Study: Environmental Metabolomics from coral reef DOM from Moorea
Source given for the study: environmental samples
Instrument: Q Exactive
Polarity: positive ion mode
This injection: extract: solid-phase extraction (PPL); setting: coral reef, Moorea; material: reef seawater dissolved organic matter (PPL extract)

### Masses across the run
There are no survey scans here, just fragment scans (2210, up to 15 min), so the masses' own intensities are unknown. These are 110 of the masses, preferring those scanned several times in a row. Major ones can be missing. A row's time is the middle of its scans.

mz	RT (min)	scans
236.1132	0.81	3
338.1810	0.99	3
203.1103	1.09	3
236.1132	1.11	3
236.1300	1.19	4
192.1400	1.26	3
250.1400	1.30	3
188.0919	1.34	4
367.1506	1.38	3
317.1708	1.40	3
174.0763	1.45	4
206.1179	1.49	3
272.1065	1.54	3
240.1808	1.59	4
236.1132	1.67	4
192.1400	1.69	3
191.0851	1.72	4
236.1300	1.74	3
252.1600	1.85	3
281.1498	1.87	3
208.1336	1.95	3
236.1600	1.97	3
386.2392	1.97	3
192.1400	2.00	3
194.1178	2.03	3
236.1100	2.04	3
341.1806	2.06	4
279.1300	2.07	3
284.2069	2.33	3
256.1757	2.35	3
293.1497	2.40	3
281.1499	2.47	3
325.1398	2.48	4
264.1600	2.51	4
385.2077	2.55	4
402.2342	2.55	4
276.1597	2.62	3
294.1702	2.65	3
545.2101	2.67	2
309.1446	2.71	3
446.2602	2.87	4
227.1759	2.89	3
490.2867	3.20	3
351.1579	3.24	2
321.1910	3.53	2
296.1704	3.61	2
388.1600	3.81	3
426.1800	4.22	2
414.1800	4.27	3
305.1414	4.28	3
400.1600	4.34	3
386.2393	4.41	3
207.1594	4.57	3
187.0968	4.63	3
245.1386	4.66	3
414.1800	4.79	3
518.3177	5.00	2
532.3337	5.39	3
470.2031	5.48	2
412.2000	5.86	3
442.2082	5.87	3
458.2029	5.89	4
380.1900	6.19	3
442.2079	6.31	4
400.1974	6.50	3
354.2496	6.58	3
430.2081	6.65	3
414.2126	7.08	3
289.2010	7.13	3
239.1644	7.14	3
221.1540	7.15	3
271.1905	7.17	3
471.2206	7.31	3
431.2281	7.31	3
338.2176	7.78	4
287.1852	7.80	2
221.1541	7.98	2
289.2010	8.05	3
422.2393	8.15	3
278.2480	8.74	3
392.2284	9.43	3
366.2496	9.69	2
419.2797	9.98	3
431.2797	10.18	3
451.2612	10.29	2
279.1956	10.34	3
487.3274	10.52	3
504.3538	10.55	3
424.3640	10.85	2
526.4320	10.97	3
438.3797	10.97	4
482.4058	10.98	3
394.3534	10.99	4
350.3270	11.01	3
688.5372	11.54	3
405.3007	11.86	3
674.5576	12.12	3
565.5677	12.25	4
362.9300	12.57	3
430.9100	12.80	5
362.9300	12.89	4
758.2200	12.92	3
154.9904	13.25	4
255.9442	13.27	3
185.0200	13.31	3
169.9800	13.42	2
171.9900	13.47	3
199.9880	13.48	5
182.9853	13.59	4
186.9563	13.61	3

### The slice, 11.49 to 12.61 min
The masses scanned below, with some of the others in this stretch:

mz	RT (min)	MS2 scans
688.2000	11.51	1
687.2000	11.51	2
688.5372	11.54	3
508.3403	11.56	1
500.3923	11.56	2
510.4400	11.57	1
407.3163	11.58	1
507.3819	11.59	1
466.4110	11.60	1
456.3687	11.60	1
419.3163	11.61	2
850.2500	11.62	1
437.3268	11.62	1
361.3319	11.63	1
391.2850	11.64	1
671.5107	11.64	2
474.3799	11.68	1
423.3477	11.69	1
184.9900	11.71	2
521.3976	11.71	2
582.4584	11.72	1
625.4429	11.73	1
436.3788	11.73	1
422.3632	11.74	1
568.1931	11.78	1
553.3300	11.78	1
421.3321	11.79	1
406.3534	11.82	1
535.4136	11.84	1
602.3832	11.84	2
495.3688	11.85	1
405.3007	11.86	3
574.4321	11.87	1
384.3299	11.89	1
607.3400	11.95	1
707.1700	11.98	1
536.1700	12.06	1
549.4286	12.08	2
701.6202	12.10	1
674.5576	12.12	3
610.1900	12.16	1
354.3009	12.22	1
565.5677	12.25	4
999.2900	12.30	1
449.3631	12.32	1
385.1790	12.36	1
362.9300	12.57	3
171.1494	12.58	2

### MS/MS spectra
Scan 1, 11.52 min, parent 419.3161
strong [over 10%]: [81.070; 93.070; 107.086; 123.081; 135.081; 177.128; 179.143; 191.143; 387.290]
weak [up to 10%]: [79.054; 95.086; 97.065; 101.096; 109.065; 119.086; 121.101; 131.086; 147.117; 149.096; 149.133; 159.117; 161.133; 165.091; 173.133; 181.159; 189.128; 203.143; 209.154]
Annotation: Composition C26H43O4+; not identified further.
Fragment ions: 79.054 C6H7+ | 81.070 C6H9+ | 93.070 C7H9+ | 95.086 C7H11+ | 97.065 C6H9O+ | 101.096 C6H13O+ | 107.086 C8H11+ | 109.065 C7H9O+ | 119.086 C9H11+ | 121.101 C9H13+ | 123.081 C8H11O+ | 131.086 C10H11+ | 135.081 C9H11O+ | 147.117 C11H15+ | 149.096 C10H13O+ | 149.133 C11H17+ | 159.117 C12H15+ | 161.133 C12H17+ | 165.091 C10H13O2+ | 173.133 C13H17+ | 177.128 C12H17O+ | 179.143 C12H19O+ | 181.159 C12H21O+ | 189.128 C13H17O+ | 191.143 C13H19O+ | 203.143 C14H19O+ | 209.154 C13H21O2+ | 387.290 C25H39O3+ (loss of CH4O)

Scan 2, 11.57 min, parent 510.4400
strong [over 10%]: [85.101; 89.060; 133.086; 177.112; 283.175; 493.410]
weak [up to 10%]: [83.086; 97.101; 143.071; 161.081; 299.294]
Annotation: Small ions: 161.081 C7H13O4+, 143.071 C7H11O3+, 133.086 C6H13O3+, 97.101 C7H13+, 89.060 C4H9O2+, 85.101 C6H13+. No formula scored well. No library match.

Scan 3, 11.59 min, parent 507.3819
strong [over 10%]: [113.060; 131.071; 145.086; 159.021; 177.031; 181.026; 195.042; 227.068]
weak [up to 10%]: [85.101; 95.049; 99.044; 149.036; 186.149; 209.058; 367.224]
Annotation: Formula candidates: C27H56O6P+, score 0.53. If right, neutral C27H55O6P, [M+H]+. Under C27H56O6P+: fragment formulas: 367.224 C17H36O6P+, 227.068 C7H16O6P+, 209.058 C7H14O5P+, 195.042 C6H12O5P+, 181.026 C5H10O5P+, 177.031 C6H10O4P+, 159.021 C6H8O3P+, 149.036 C5H10O3P+, 145.086 C7H13O3+, 131.071 C6H11O3+, 113.060 C6H9O2+, 99.044 C5H7O2+, 95.049 C6H7O+, 85.101 C6H13+. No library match.

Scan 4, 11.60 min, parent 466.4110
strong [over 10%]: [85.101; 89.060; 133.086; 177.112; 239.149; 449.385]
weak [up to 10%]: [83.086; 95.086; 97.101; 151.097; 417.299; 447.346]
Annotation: Tentatively CCCCCCCCCCCCCCCOCCOCCOCCOCCOCCO or a related isomer (C25H52O6, [M+NH4]+).
Fragment ions: 83.086 C6H11+ | 85.101 C6H13+ | 95.086 C7H11+ | 97.101 C7H13+ | 151.097 C6H15O4+ | 239.149 C10H23O6+ | 449.385 C25H53O6+ (loss of NH3)

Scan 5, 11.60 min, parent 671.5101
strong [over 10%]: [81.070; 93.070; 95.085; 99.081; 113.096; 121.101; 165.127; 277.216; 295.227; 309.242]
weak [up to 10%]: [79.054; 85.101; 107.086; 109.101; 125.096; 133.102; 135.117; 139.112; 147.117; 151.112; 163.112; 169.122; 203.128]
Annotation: Formula candidates: C38H71O9+, score 0.84. If right, neutral C38H70O9, [M+H]+. Under C38H71O9+: fragments: 309.242 C19H33O3+, 295.227 C18H31O3+, 277.216 C18H29O2+, 203.128 C10H19O4+, 169.122 C10H17O2+, 165.127 C11H17O+, 163.112 C11H15O+, 151.112 C10H15O+, 147.117 C11H15+, 139.112 C9H15O+, 135.117 C10H15+, 133.102 C10H13+, 125.096 C8H13O+, 121.101 C9H13+, 113.096 C7H13O+, 109.101 C8H13+, 107.086 C8H11+, 99.081 C6H11O+, 95.085 C7H11+, 93.070 C7H9+, 85.101 C6H13+, 81.070 C6H9+, 79.054 C6H7+. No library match.

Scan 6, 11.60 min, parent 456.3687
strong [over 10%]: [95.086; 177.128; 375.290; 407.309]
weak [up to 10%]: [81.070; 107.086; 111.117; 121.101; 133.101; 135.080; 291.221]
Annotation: Likely formula C26H46O5 ([M+NH4]+, ion C26H50NO5+). A better scan would help confirm this.
Fragment ions: 81.070 C6H9+ | 95.086 C7H11+ | 107.086 C8H11+ | 111.117 C8H15+ | 121.101 C9H13+ | 133.101 C10H13+ | 135.080 C9H11O+ | 177.128 C12H17O+ | 375.290 C24H39O3+

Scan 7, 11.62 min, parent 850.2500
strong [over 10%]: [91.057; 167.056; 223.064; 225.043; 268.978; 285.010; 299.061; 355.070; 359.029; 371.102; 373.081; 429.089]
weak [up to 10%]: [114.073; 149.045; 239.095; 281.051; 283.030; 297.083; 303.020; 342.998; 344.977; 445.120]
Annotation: Likely siloxane background ion.

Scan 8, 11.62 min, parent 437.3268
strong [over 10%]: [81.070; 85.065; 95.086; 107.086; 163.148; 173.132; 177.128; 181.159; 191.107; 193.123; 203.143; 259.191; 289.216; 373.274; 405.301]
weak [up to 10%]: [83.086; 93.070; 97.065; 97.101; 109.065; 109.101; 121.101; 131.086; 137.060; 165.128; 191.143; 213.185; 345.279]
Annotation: Likely formula C26H44O5 ([M+H]+, ion C26H45O5+).
Fragment ions: 81.070 C6H9+ | 83.086 C6H11+ | 85.065 C5H9O+ | 93.070 C7H9+ | 95.086 C7H11+ | 97.065 C6H9O+ | 97.101 C7H13+ | 107.086 C8H11+ | 109.065 C7H9O+ | 109.101 C8H13+ | 121.101 C9H13+ | 131.086 C10H11+ | 137.060 C8H9O2+ | 163.148 C12H19+ | 165.128 C11H17O+ | 173.132 C13H17+ | 177.128 C12H17O+ | 181.159 C12H21O+ | 191.107 C12H15O2+ | 191.143 C13H19O+ | 193.123 C12H17O2+ | 203.143 C14H19O+ | 213.185 C13H25O2+ | 259.191 C14H27O4+ (loss of C12H18O) | 289.216 C19H29O2+ (loss of C7H16O3) | 345.279 C23H37O2+ (loss of C3H8O3) | 373.274 C24H37O3+ | 405.301 C25H41O4+ (loss of CH4O)

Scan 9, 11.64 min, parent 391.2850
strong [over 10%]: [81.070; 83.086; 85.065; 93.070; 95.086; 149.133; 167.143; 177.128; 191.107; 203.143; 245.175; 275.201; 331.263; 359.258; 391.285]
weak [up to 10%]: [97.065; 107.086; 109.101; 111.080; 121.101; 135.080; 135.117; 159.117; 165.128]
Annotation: Ion formula probably C24H39O4+.
Fragment ions: 81.070 C6H9+ | 83.086 C6H11+ | 85.065 C5H9O+ | 93.070 C7H9+ | 95.086 C7H11+ | 97.065 C6H9O+ | 107.086 C8H11+ | 109.101 C8H13+ | 111.080 C7H11O+ | 121.101 C9H13+ | 135.080 C9H11O+ | 135.117 C10H15+ | 149.133 C11H17+ | 159.117 C12H15+ | 165.128 C11H17O+ | 167.143 C11H19O+ | 177.128 C12H17O+ | 191.107 C12H15O2+ | 203.143 C14H19O+ (loss of C10H20O3) | 245.175 C13H25O4+ (loss of C11H14) | 275.201 C18H27O2+ (loss of C6H12O2) | 331.263 C22H35O2+ (loss of C2H4O2) | 359.258 C23H35O3+ (loss of CH4O) | 391.285 C24H39O4+ (precursor)

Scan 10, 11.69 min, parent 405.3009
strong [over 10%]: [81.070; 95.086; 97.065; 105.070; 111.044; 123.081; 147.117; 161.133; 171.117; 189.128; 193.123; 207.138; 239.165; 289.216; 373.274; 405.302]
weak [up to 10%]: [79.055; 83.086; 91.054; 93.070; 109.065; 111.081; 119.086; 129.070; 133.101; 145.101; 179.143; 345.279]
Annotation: Composition C25H41O4+; not identified further.
Fragment ions: 79.055 C6H7+ | 81.070 C6H9+ | 83.086 C6H11+ | 91.054 C7H7+ | 93.070 C7H9+ | 95.086 C7H11+ | 97.065 C6H9O+ | 105.070 C8H9+ | 109.065 C7H9O+ | 111.044 C6H7O2+ | 111.081 C7H11O+ | 119.086 C9H11+ | 123.081 C8H11O+ | 129.070 C10H9+ | 133.101 C10H13+ | 145.101 C11H13+ | 147.117 C11H15+ | 161.133 C12H17+ | 171.117 C13H15+ | 179.143 C12H19O+ | 189.128 C13H17O+ | 193.123 C12H17O2+ | 207.138 C13H19O2+ (loss of C12H22O2) | 239.165 C14H23O3+ (loss of C11H18O) | 289.216 C19H29O2+ (loss of C6H12O2) | 345.279 C23H37O2+ (loss of C2H4O2) | 373.274 C24H37O3+ (loss of CH4O) | 405.302 C25H41O4+ (precursor)

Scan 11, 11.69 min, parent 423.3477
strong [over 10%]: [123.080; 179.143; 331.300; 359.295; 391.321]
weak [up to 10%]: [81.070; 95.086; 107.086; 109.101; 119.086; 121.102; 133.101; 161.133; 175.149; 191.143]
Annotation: Composition C26H47O4+; not identified further.
Fragment ions: 81.070 C6H9+ | 95.086 C7H11+ | 107.086 C8H11+ | 109.101 C8H13+ | 119.086 C9H11+ | 121.102 C9H13+ | 123.080 C8H11O+ | 133.101 C10H13+ | 161.133 C12H17+ | 175.149 C13H19+ | 179.143 C12H19O+ | 191.143 C13H19O+ | 331.300 C23H39O+ (loss of C3H8O3) | 359.295 C24H39O2+ | 391.321 C25H43O3+ (loss of CH4O)

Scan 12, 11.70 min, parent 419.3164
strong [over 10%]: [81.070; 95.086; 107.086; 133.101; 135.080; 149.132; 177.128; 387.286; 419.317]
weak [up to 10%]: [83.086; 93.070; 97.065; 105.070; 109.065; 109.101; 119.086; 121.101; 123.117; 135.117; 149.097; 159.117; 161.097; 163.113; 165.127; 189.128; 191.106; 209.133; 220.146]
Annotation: Composition C26H43O4+; not identified further.
Fragment ions: 81.070 C6H9+ | 83.086 C6H11+ | 93.070 C7H9+ | 95.086 C7H11+ | 97.065 C6H9O+ | 105.070 C8H9+ | 107.086 C8H11+ | 109.065 C7H9O+ | 109.101 C8H13+ | 119.086 C9H11+ | 121.101 C9H13+ | 123.117 C9H15+ | 133.101 C10H13+ | 135.080 C9H11O+ | 135.117 C10H15+ | 149.097 C10H13O+ | 149.132 C11H17+ | 159.117 C12H15+ | 161.097 C11H13O+ | 163.113 C11H15O+ | 165.127 C11H17O+ | 177.128 C12H17O+ | 189.128 C13H17O+ | 191.106 C12H15O2+ | 209.133 C16H17+ | 220.146 C14H20O2+• | 419.317 C26H43O4+ (precursor)

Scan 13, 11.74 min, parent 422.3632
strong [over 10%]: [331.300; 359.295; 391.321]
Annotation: Composition C26H48NO3+; not identified further.
Fragment ions: 331.300 C23H39O+ (loss of C3H9NO2) | 359.295 C24H39O2+ | 391.321 C25H43O3+ (loss of CH5N)

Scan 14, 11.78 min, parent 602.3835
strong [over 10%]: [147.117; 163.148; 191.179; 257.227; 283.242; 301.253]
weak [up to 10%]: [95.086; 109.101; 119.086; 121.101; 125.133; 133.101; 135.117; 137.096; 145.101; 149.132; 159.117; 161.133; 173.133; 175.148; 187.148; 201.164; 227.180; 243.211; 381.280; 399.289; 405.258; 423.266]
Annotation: Small ions: 173.133 C13H17+, 163.148 C12H19+, 161.133 C12H17+, 159.117 C12H15+, 149.132 C11H17+, 147.117 C11H15+, 145.101 C11H13+, 137.096 C9H13O+, 135.117 C10H15+, 133.101 C10H13+, 125.133 C9H17+, 121.101 C9H13+, 119.086 C9H11+, 109.101 C8H13+, 95.086 C7H11+. Formula candidates: C31H57NO8P+, score 0.19. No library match.

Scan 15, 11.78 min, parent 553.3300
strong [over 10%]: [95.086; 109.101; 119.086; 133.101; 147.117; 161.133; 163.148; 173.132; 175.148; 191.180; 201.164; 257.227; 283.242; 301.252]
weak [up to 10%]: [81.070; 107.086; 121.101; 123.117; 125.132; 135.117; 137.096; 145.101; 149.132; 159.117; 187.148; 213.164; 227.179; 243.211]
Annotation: Formula candidates: C30H50O7P+, score 0.53. If right, neutral C30H49O7P, [M+H]+. Under C30H50O7P+: fragment formulas: 301.252 C21H33O+, 283.242 C21H31+, 257.227 C19H29+, 243.211 C18H27+, 227.179 C17H23+, 213.164 C16H21+, 201.164 C15H21+, 191.180 C14H23+, 187.148 C14H19+, 175.148 C13H19+, 173.132 C13H17+, 163.148 C12H19+, 161.133 C12H17+, 159.117 C12H15+, 149.132 C11H17+, 147.117 C11H15+, 145.101 C11H13+, 137.096 C9H13O+, 135.117 C10H15+, 133.101 C10H13+, 125.132 C9H17+, 123.117 C9H15+, 121.101 C9H13+, 119.086 C9H11+, 109.101 C8H13+, 107.086 C8H11+, 95.086 C7H11+, 81.070 C6H9+. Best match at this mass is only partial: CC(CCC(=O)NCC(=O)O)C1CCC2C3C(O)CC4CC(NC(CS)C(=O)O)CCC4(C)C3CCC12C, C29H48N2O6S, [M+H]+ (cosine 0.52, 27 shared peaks).

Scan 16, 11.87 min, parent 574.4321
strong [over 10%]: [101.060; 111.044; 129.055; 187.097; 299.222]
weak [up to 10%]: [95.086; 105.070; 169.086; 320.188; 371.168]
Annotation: Likely formula C31H56O8 ([M+NH4]+, ion C31H60NO8+).
Fragment ions: 95.086 C7H11+ | 101.060 C5H9O2+ | 105.070 C8H9+ | 111.044 C6H7O2+ | 129.055 C6H9O3+ | 169.086 C9H13O3+ | 187.097 C9H15O4+ | 299.222 C17H31O4+

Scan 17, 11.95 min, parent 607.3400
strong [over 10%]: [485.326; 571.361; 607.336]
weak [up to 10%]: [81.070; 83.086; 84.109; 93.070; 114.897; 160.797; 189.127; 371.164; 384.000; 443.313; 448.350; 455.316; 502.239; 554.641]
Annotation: Small ions: 93.070 C7H9+, 83.086 C6H11+, 81.070 C6H9+. No formula scored well. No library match.

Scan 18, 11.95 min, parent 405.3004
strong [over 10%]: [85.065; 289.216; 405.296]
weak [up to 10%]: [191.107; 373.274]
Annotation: Composition C25H41O4+; not identified further.
Fragment ions: 85.065 C5H9O+ | 191.107 C12H15O2+ | 289.216 C19H29O2+ (loss of C6H12O2) | 373.274 C24H37O3+ (loss of CH4O) | 405.296 C25H41O4+ (precursor)

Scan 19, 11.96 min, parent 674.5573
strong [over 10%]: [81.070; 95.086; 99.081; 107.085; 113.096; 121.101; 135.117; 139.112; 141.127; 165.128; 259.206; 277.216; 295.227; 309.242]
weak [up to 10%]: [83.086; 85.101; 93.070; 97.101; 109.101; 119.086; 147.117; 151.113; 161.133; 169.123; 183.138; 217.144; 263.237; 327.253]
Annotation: Composition C38H76NO8+; not identified further.
Fragment ions: 81.070 C6H9+ | 83.086 C6H11+ | 85.101 C6H13+ | 93.070 C7H9+ | 95.086 C7H11+ | 97.101 C7H13+ | 99.081 C6H11O+ | 107.085 C8H11+ | 109.101 C8H13+ | 113.096 C7H13O+ | 119.086 C9H11+ | 121.101 C9H13+ | 135.117 C10H15+ | 139.112 C9H15O+ | 141.127 C9H17O+ | 147.117 C11H15+ | 151.113 C10H15O+ | 161.133 C12H17+ | 165.128 C11H17O+ | 169.123 C10H17O2+ | 183.138 C11H19O2+ | 217.144 C11H21O4+ | 259.206 C18H27O+ | 263.237 C18H31O+ | 277.216 C18H29O2+ | 295.227 C18H31O3+ | 309.242 C19H33O3+ | 327.253 C19H35O4+

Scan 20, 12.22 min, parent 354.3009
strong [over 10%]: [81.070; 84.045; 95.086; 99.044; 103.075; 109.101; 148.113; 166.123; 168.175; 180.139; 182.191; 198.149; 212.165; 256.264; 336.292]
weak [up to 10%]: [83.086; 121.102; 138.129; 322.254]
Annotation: Likely formula C21H39NO3 ([M+H]+, ion C21H40NO3+).
Fragment ions: 81.070 C6H9+ | 83.086 C6H11+ | 84.045 C4H6NO+ | 95.086 C7H11+ | 99.044 C5H7O2+ | 103.075 C5H11O2+ | 109.101 C8H13+ | 121.102 C9H13+ | 138.129 C9H16N+ | 148.113 C10H14N+ | 166.123 C10H16NO+ (loss of C11H24O2) | 168.175 C11H22N+ (loss of C10H18O3) | 180.139 C11H18NO+ (loss of C10H22O2) | 182.191 C12H24N+ (loss of C9H16O3) | 198.149 C11H20NO2+ (loss of C10H20O) | 212.165 C12H22NO2+ (loss of C9H18O) | 256.264 C16H34NO+ (loss of C5H6O2)

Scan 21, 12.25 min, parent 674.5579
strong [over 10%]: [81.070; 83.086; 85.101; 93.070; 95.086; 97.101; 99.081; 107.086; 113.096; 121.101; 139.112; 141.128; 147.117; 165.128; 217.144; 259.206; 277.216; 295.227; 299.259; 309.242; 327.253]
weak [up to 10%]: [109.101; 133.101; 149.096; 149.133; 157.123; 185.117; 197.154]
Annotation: Composition C38H76NO8+; not identified further.
Fragment ions: 81.070 C6H9+ | 83.086 C6H11+ | 85.101 C6H13+ | 93.070 C7H9+ | 95.086 C7H11+ | 97.101 C7H13+ | 99.081 C6H11O+ | 107.086 C8H11+ | 109.101 C8H13+ | 113.096 C7H13O+ | 121.101 C9H13+ | 133.101 C10H13+ | 139.112 C9H15O+ | 141.128 C9H17O+ | 147.117 C11H15+ | 149.096 C10H13O+ | 149.133 C11H17+ | 157.123 C9H17O2+ | 165.128 C11H17O+ | 185.117 C10H17O3+ | 197.154 C12H21O2+ | 217.144 C11H21O4+ | 259.206 C18H27O+ | 277.216 C18H29O2+ | 295.227 C18H31O3+ | 299.259 C18H35O3+ | 309.242 C19H33O3+ | 327.253 C19H35O4+

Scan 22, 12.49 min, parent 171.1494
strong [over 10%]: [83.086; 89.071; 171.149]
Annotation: Likely formula C9H18N2O ([M+H]+, ion C9H19N2O+).
Structure candidates for C9H18N2O [M+H]+, most likely first: 2-amino-N-cyclohexylpropanamide, CC(N)C(=O)NC1CCCCC1, p=0.08 | 2-(methylamino)-N-(1-methylcyclopentyl)acetamide, CNCC(=O)NC1(C)CCCC1, p=0.04 | 1-Cyclohexyl-3-ethylurea, CCNC(=O)NC1CCCCC1, p=0.04 | other, p=0.84
Fragment ions: 83.086 C6H11+ (loss of C3H8N2O) | 89.071 C3H9N2O+ (loss of C6H10) | 171.149 C9H19N2O+ (precursor)

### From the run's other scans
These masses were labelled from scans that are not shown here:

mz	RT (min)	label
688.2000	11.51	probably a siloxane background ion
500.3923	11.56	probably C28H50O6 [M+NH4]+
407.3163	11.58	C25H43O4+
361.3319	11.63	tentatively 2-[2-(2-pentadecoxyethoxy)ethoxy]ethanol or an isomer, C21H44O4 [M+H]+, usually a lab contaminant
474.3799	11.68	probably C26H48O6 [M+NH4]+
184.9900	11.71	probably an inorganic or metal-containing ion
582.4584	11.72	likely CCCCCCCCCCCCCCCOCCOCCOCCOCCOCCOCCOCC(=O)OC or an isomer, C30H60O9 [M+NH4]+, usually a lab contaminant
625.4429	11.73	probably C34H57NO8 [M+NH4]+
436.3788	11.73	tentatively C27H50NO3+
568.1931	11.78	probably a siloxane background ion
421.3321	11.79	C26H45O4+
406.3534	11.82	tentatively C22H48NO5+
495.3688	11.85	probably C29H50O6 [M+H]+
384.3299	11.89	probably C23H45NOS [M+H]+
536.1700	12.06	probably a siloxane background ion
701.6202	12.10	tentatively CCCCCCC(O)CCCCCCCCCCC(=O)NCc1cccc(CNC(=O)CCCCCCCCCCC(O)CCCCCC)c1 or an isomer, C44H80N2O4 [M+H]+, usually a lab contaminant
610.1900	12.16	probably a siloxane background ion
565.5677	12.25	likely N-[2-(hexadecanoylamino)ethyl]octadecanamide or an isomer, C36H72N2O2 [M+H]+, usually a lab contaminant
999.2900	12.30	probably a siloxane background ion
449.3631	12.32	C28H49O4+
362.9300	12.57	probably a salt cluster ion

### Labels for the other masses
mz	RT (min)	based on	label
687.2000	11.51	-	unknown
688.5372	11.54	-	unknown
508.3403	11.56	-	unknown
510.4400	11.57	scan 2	unknown
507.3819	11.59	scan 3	unknown
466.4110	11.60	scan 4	tentatively CCCCCCCCCCCCCCCOCCOCCOCCOCCOCCO or an isomer, C25H52O6 [M+NH4]+, usually a lab contaminant
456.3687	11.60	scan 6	probably C26H46O5 [M+NH4]+
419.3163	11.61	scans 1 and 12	C26H43O4+
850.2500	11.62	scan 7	probably a siloxane background ion
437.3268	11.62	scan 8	probably C26H44O5 [M+H]+
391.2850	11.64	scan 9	tentatively C24H39O4+
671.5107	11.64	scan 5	unknown
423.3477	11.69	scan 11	C26H47O4+
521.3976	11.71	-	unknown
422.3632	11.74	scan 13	C26H48NO3+
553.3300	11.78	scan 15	unknown
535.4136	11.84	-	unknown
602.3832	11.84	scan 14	unknown
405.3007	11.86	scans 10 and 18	C25H41O4+
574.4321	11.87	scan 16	probably C31H56O8 [M+NH4]+
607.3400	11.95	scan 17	unknown
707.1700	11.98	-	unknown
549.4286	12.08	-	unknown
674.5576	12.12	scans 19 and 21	C38H76NO8+
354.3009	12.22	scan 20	probably C21H39NO3 [M+H]+
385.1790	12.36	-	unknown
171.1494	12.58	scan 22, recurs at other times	probably C9H18N2O [M+H]+ (perhaps background, or a peak's tail)